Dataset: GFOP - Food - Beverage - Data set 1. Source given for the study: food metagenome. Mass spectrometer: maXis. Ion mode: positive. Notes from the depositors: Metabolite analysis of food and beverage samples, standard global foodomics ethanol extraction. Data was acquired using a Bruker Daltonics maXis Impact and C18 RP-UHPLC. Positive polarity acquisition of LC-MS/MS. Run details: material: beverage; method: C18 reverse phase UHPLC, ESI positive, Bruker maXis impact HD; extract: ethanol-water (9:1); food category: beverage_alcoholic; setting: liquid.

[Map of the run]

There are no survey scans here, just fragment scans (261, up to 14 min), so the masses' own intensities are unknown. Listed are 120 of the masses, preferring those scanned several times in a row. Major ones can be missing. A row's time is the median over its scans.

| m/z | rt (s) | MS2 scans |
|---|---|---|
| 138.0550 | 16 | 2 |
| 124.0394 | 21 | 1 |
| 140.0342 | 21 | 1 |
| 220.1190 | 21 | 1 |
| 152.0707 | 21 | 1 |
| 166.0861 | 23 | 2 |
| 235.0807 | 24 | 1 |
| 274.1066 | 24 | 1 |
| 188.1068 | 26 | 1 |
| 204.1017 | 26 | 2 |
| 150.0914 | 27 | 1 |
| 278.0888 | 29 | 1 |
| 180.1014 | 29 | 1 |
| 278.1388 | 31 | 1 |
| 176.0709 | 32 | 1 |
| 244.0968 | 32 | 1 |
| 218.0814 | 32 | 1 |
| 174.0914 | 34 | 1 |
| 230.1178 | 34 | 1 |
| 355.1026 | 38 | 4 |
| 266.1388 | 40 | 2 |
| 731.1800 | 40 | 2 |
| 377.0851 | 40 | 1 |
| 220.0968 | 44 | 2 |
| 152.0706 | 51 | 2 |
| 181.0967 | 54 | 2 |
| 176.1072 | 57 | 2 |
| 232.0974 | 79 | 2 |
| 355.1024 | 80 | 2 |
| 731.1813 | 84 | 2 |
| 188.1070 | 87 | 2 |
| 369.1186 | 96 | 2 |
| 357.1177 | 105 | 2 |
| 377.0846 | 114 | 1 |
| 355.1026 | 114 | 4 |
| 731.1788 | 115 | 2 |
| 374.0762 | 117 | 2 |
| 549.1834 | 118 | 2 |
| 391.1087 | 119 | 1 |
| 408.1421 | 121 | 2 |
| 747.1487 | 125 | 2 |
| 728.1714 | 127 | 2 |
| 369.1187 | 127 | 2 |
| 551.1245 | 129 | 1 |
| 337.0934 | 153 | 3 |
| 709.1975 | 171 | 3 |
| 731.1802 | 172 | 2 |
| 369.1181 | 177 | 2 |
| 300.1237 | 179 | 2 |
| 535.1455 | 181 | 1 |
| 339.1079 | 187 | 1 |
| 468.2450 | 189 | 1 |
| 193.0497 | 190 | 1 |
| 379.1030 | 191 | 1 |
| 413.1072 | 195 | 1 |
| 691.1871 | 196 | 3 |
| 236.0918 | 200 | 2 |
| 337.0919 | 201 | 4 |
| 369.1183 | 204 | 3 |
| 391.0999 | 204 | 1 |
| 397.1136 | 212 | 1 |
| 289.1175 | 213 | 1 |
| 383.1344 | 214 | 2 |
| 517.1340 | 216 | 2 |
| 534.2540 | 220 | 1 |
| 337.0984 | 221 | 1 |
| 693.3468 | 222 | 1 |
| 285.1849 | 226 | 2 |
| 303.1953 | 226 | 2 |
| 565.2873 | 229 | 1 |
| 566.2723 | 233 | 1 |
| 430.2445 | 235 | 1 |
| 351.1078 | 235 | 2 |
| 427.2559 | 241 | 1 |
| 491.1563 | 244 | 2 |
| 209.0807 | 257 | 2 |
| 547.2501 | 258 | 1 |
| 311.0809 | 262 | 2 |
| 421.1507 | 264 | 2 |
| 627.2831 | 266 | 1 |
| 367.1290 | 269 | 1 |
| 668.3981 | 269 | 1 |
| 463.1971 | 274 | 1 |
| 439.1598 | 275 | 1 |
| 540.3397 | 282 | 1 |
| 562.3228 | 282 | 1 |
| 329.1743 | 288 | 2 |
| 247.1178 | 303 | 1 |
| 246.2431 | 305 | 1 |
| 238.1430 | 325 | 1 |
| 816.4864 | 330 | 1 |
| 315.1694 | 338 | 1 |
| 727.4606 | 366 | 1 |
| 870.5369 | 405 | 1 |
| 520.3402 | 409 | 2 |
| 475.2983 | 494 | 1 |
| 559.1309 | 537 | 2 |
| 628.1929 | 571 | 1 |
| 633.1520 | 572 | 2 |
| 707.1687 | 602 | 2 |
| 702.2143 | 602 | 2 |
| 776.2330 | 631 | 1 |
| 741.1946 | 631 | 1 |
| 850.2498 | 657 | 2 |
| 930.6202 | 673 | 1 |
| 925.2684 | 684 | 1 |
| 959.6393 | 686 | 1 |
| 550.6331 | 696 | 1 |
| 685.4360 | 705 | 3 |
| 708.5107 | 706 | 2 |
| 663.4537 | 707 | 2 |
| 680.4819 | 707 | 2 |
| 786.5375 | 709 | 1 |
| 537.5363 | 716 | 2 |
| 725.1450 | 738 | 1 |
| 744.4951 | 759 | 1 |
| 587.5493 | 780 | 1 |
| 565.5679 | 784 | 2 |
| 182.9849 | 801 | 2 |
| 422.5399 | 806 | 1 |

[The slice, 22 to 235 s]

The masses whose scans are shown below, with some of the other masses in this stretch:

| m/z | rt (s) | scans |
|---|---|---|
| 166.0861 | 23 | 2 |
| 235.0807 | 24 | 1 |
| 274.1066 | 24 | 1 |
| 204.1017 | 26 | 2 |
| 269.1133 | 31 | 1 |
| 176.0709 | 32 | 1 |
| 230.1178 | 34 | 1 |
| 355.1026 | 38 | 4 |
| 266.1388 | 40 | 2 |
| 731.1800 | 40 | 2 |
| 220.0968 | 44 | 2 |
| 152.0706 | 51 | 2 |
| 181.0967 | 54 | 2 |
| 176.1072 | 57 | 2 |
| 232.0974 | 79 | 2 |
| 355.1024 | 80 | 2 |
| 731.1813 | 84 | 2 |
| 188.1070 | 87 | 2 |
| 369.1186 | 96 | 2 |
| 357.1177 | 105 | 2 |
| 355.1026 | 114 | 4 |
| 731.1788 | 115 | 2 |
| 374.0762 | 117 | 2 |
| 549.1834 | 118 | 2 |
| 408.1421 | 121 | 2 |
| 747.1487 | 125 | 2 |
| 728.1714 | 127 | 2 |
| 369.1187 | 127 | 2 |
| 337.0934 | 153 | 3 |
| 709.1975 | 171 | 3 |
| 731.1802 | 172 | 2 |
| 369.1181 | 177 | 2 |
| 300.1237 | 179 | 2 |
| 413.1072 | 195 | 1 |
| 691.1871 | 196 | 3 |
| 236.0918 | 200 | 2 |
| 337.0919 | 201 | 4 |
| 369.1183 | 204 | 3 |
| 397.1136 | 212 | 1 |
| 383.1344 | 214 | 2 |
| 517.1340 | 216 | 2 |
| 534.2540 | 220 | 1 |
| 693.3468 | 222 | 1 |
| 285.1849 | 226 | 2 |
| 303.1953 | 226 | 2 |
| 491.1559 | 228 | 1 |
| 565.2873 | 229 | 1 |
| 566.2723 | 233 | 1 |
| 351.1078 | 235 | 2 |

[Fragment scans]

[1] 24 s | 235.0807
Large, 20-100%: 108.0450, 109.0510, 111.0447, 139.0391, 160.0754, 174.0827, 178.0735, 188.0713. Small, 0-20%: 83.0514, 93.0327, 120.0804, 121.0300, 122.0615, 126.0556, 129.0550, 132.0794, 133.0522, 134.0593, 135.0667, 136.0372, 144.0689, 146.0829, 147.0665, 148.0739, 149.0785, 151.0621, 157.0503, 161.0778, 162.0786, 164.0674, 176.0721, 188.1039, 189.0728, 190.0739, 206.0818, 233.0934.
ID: By mass alone: 129.0550 C6H9O3+, 126.0556 C6H8NO2+, 111.0447 C6H7O2+, 108.0450 C6H6NO+.

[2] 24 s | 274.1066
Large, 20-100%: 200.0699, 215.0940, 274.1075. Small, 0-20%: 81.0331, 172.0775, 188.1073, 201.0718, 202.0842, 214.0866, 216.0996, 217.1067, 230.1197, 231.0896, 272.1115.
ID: Likely formula C15H15NO4 ([M+H]+, ion C15H16NO4+). Estimated probability 0.73.

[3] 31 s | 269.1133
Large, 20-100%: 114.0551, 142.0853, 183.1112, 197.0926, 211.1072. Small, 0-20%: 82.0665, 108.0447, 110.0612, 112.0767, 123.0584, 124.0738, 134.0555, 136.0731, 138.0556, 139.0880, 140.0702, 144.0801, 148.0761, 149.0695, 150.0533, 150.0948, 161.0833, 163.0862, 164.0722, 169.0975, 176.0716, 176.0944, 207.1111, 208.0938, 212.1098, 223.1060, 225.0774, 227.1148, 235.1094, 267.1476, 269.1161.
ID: Neutral losses: C5H7NO3 to 140.0702. Best ion formula, uncertain: C12H17N2O5+. Another ion of the same compound would help confirm this. Estimated probability 0.77.

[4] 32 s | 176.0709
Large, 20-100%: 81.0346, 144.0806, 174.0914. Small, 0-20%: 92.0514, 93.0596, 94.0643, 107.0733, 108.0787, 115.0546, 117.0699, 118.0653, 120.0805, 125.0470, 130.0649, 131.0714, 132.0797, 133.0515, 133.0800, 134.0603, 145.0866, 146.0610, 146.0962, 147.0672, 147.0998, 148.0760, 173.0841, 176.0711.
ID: Neutral losses: CH2O2 to 130.0649. Best ion formula, uncertain: C10H10NO2+.

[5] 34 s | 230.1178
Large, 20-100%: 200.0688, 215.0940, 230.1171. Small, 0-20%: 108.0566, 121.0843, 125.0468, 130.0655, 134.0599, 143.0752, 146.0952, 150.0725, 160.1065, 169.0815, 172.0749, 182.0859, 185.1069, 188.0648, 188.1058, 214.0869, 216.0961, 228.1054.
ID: Best ion formula, uncertain: C14H16NO2+. Another ion of the same compound would help confirm this. Estimated probability 0.69.

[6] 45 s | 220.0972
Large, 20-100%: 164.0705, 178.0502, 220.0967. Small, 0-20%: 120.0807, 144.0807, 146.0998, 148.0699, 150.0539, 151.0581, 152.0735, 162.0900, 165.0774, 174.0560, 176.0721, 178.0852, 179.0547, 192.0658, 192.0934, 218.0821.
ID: Neutral losses: C3H6 to 178.0502. Best ion formula, uncertain: C12H14NO3+. Another ion of the same compound would help confirm this. Estimated probability 0.59.

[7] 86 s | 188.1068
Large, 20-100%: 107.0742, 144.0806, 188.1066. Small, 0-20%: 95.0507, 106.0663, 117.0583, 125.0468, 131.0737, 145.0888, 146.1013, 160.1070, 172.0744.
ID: Best ion formula, uncertain: C12H14NO+. This spectrum alone may not be enough to confirm it. Estimated probability 0.79.

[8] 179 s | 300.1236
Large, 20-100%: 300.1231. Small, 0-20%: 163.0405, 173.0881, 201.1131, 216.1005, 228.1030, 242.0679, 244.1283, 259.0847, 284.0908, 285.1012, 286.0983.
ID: Likely formula C17H17NO4 ([M+H]+, ion C17H18NO4+). This scan alone may not settle the call. Estimated probability 0.89.
Chance of each structure for C17H17NO4 [M+H]+: Cc1c(-c2cc3cc(N(C)C)ccc3o2)oc(=O)c(C)c1O 26%; Cereolactam, Cc1cc(O)c2c3c(c(O)c4c(c13)OC(C)C4(C)C)NC2=O 7%; CCNc1ccc2oc(-c3oc(=O)c(C)c(O)c3C)cc2c1 3%; not listed 64%

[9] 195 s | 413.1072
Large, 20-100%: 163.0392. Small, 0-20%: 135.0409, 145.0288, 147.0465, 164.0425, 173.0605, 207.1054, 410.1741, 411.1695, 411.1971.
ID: Ranked ion formulas (unconfirmed): C17H18N4NaO7+ 0.11.

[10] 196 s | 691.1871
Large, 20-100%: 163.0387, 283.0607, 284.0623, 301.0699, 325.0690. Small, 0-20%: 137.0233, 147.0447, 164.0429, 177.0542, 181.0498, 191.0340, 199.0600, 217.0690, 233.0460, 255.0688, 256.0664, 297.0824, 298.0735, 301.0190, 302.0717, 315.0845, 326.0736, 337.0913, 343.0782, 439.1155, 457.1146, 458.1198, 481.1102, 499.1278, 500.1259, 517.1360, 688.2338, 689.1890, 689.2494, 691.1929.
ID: Assigned product ions: 283.0607 C16H11O5+, 163.0387 C9H7O3+. Best ion formula, uncertain: C32H35O17+. Estimated probability 0.80.

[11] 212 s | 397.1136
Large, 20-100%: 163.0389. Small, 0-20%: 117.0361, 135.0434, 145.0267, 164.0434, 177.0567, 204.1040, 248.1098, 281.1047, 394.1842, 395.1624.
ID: Best ion formula, uncertain: C18H21O10+. This scan alone may not settle the call. Estimated probability 0.74.

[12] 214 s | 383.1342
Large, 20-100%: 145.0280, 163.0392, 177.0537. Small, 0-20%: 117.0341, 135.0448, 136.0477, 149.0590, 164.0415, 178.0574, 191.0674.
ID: Likely formula C18H22O9 ([M+H]+, ion C18H23O9+). Estimated probability 0.94.
Chance of each structure for C18H22O9 [M+H]+: Ethyl chlorogenate, CCOC(=O)C1(O)CC(O)C(O)C(OC(=O)C=Cc2ccc(O)c(O)c2)C1 44%; Ethyl 4-O-caffeoylquinate, CCOC(=O)C1(O)CC(O)C(OC(=O)C=Cc2ccc(O)c(O)c2)C(O)C1 6%; COC(=O)C1(O)CC(O)C(OC(=O)C=Cc2ccc(O)c(OC)c2)C(O)C1 3%; not listed 47%

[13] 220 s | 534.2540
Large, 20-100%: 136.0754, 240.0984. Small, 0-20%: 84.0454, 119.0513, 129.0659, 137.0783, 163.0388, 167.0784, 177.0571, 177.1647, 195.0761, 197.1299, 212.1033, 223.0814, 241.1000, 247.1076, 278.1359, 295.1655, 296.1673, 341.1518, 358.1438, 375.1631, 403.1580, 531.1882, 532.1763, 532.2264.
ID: Likely formula C25H35N5O8 ([M+H]+, ion C25H36N5O8+). Estimated probability 0.93. Class: Polypeptides.
Chance of each structure for C25H35N5O8 [M+H]+: CC(C)CC(NC(=O)C(Cc1ccc(O)cc1)NC(=O)C(CCC(N)=O)NC(=O)C1CCC(=O)N1)C(=O)O (in silico) 8%; CCC(C)C(NC(=O)C(Cc1ccc(O)cc1)NC(=O)C(CCC(N)=O)NC(=O)C1CCC(=O)N1)C(=O)O (in silico) 4%; not listed 88%

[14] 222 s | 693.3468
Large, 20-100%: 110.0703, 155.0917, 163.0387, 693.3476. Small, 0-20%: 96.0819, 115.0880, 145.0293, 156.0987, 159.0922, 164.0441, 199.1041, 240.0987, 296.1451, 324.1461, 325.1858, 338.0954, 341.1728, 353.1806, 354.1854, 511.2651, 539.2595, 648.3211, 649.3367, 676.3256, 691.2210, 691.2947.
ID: Likely formula C33H44N10O7 ([M+H]+, ion C33H45N10O7+). Estimated probability 0.95.

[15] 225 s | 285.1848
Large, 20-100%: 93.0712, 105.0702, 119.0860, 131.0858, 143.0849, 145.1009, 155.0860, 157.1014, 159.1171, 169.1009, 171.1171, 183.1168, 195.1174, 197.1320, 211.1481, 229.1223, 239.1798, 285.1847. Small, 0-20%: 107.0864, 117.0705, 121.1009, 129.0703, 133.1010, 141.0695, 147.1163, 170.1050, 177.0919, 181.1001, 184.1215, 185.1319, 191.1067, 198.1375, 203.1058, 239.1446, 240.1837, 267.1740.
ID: Ion formula C19H25O2+; adduct and structure open. Estimated probability 0.99.

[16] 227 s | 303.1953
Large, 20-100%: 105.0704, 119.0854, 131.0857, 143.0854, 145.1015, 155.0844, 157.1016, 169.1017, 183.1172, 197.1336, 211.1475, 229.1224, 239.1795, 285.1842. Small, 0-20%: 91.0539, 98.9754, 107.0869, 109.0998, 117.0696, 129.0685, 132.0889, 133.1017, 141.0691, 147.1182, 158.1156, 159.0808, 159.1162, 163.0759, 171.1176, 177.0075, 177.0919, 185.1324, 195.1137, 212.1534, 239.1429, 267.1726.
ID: Ion formula C19H27O3+; adduct and structure open. Estimated probability 1.00.

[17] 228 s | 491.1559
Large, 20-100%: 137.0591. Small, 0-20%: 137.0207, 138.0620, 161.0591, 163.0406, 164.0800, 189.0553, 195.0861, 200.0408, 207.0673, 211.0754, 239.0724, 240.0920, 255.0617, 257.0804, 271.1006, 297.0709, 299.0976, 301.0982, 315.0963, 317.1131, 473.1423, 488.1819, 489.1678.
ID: Formula C18H19FN10O6 ([M+H]+), rings plus double bonds: 14. No structure assigned.

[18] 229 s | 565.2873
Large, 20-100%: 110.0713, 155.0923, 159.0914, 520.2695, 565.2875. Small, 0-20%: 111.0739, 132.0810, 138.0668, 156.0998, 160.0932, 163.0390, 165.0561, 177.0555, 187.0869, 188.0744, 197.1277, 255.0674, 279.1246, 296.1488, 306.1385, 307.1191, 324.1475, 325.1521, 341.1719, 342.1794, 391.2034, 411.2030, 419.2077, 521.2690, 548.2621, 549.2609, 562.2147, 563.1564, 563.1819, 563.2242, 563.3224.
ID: Likely formula C28H36N8O5 ([M+H]+, ion C28H37N8O5+). Estimated probability 0.99. Class: Polypeptides.
Chance of each structure for C28H36N8O5 [M+H]+: CC(C)CC(NC(=O)C1CCC(=O)N1)C(=O)NC(Cc1c[nH]c2ccccc12)C(=O)NC(Cc1cnc[nH]1)C(N)=O (in silico) 12%; CCC(C)C(NC(=O)C1CCC(=O)N1)C(=O)NC(Cc1c[nH]c2ccccc12)C(=O)NC(Cc1cnc[nH]1)C(N)=O (in silico) 6%; not listed 82%

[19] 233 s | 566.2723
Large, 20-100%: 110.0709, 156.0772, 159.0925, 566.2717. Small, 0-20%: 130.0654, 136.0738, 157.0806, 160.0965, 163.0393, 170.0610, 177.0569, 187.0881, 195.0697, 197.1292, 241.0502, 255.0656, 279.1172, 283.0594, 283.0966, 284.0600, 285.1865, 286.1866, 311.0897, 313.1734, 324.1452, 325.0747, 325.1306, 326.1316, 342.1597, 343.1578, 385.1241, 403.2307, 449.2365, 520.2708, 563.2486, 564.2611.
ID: Likely formula C28H35N7O6 ([M+H]+, ion C28H36N7O6+). Estimated probability 0.96. Class: Polypeptides.
Chance of each structure for C28H35N7O6 [M+H]+: CCC(C)C(NC(=O)C1CCC(=O)N1)C(=O)NC(Cc1c[nH]c2ccccc12)C(=O)NC(Cc1cnc[nH]1)C(=O)O (in silico) 16%; CC(C)CC(NC(=O)C1CCC(=O)N1)C(=O)NC(Cc1c[nH]c2ccccc12)C(=O)NC(Cc1cnc[nH]1)C(=O)O (in silico) 6%; not listed 78%

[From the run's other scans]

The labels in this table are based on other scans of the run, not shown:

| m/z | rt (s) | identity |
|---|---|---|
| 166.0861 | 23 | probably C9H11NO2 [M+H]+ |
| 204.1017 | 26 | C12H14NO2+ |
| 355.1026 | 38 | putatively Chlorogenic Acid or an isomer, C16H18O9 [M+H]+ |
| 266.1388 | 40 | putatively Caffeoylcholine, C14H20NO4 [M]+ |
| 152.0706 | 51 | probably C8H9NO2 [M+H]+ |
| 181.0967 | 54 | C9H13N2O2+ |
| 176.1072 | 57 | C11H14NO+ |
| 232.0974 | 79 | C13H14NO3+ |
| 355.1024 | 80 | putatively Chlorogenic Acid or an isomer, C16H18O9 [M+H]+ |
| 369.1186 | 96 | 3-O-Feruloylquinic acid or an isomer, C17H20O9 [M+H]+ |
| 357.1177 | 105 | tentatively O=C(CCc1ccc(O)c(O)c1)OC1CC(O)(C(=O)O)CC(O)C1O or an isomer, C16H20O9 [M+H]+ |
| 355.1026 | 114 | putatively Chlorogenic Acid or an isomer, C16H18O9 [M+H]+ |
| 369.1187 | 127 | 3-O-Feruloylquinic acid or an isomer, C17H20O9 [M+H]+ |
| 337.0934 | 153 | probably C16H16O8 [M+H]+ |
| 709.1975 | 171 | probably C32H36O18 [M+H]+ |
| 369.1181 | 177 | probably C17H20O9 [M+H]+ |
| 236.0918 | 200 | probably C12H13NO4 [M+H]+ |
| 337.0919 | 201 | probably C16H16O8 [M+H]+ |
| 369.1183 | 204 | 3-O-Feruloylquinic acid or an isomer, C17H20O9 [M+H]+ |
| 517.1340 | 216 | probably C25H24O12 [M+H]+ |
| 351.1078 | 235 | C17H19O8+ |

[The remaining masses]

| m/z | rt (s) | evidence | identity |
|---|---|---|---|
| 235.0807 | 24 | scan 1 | unknown |
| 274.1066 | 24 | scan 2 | probably C15H15NO4 [M+H]+ |
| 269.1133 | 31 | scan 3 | tentatively C12H17N2O5+ |
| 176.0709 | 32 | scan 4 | tentatively C10H10NO2+ |
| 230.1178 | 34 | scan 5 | tentatively C14H16NO2+ |
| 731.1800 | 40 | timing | probably [2M+Na]+ of the molecule that gives 355.1026 (putatively Chlorogenic Acid or an isomer) |
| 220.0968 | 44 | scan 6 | tentatively C12H14NO3+ |
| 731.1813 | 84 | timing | probably [2M+Na]+ of the molecule that gives 355.1024 (putatively Chlorogenic Acid or an isomer) |
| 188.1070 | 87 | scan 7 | tentatively C12H14NO+ |
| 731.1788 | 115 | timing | probably [2M+Na]+ of the molecule that gives 355.1026 (putatively Chlorogenic Acid or an isomer) |
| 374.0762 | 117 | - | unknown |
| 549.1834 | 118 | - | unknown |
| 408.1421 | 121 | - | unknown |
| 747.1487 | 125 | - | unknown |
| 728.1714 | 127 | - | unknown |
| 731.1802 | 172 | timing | probably [M+Na]+ of the molecule that gives 709.1975 (C32H36O18) |
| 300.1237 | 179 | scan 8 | probably C17H17NO4 [M+H]+ |
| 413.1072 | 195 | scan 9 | unknown |
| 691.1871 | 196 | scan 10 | tentatively C32H35O17+ |
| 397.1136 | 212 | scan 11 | tentatively C18H21O10+ |
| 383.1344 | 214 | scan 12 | probably C18H22O9 [M+H]+ |
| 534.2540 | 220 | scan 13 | probably C25H35N5O8 [M+H]+ |
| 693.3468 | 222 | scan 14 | probably C33H44N10O7 [M+H]+ |
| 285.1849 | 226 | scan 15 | C19H25O2+ |
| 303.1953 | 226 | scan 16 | C19H27O3+ |
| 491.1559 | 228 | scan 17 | probably C18H19FN10O6 [M+H]+ |
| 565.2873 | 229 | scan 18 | probably C28H36N8O5 [M+H]+ |
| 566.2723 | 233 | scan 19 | probably C28H35N7O6 [M+H]+ |

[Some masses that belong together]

- At 38 s, 2 masses probably come from one molecule, putatively Chlorogenic Acid or an isomer (C16H18O9): 355.1026 [M+H]+ and 731.1800 [2M+Na]+.
- At 80 s, 2 masses probably come from one molecule, putatively Chlorogenic Acid or an isomer (C16H18O9): 355.1024 [M+H]+ and 731.1813 [2M+Na]+.
- At 114 s, 2 masses probably come from one molecule, putatively Chlorogenic Acid or an isomer (C16H18O9): 355.1026 [M+H]+ and 731.1788 [2M+Na]+.
- At 171 s, 2 masses probably come from one molecule, C32H36O18: 709.1975 [M+H]+ and 731.1802 [M+Na]+.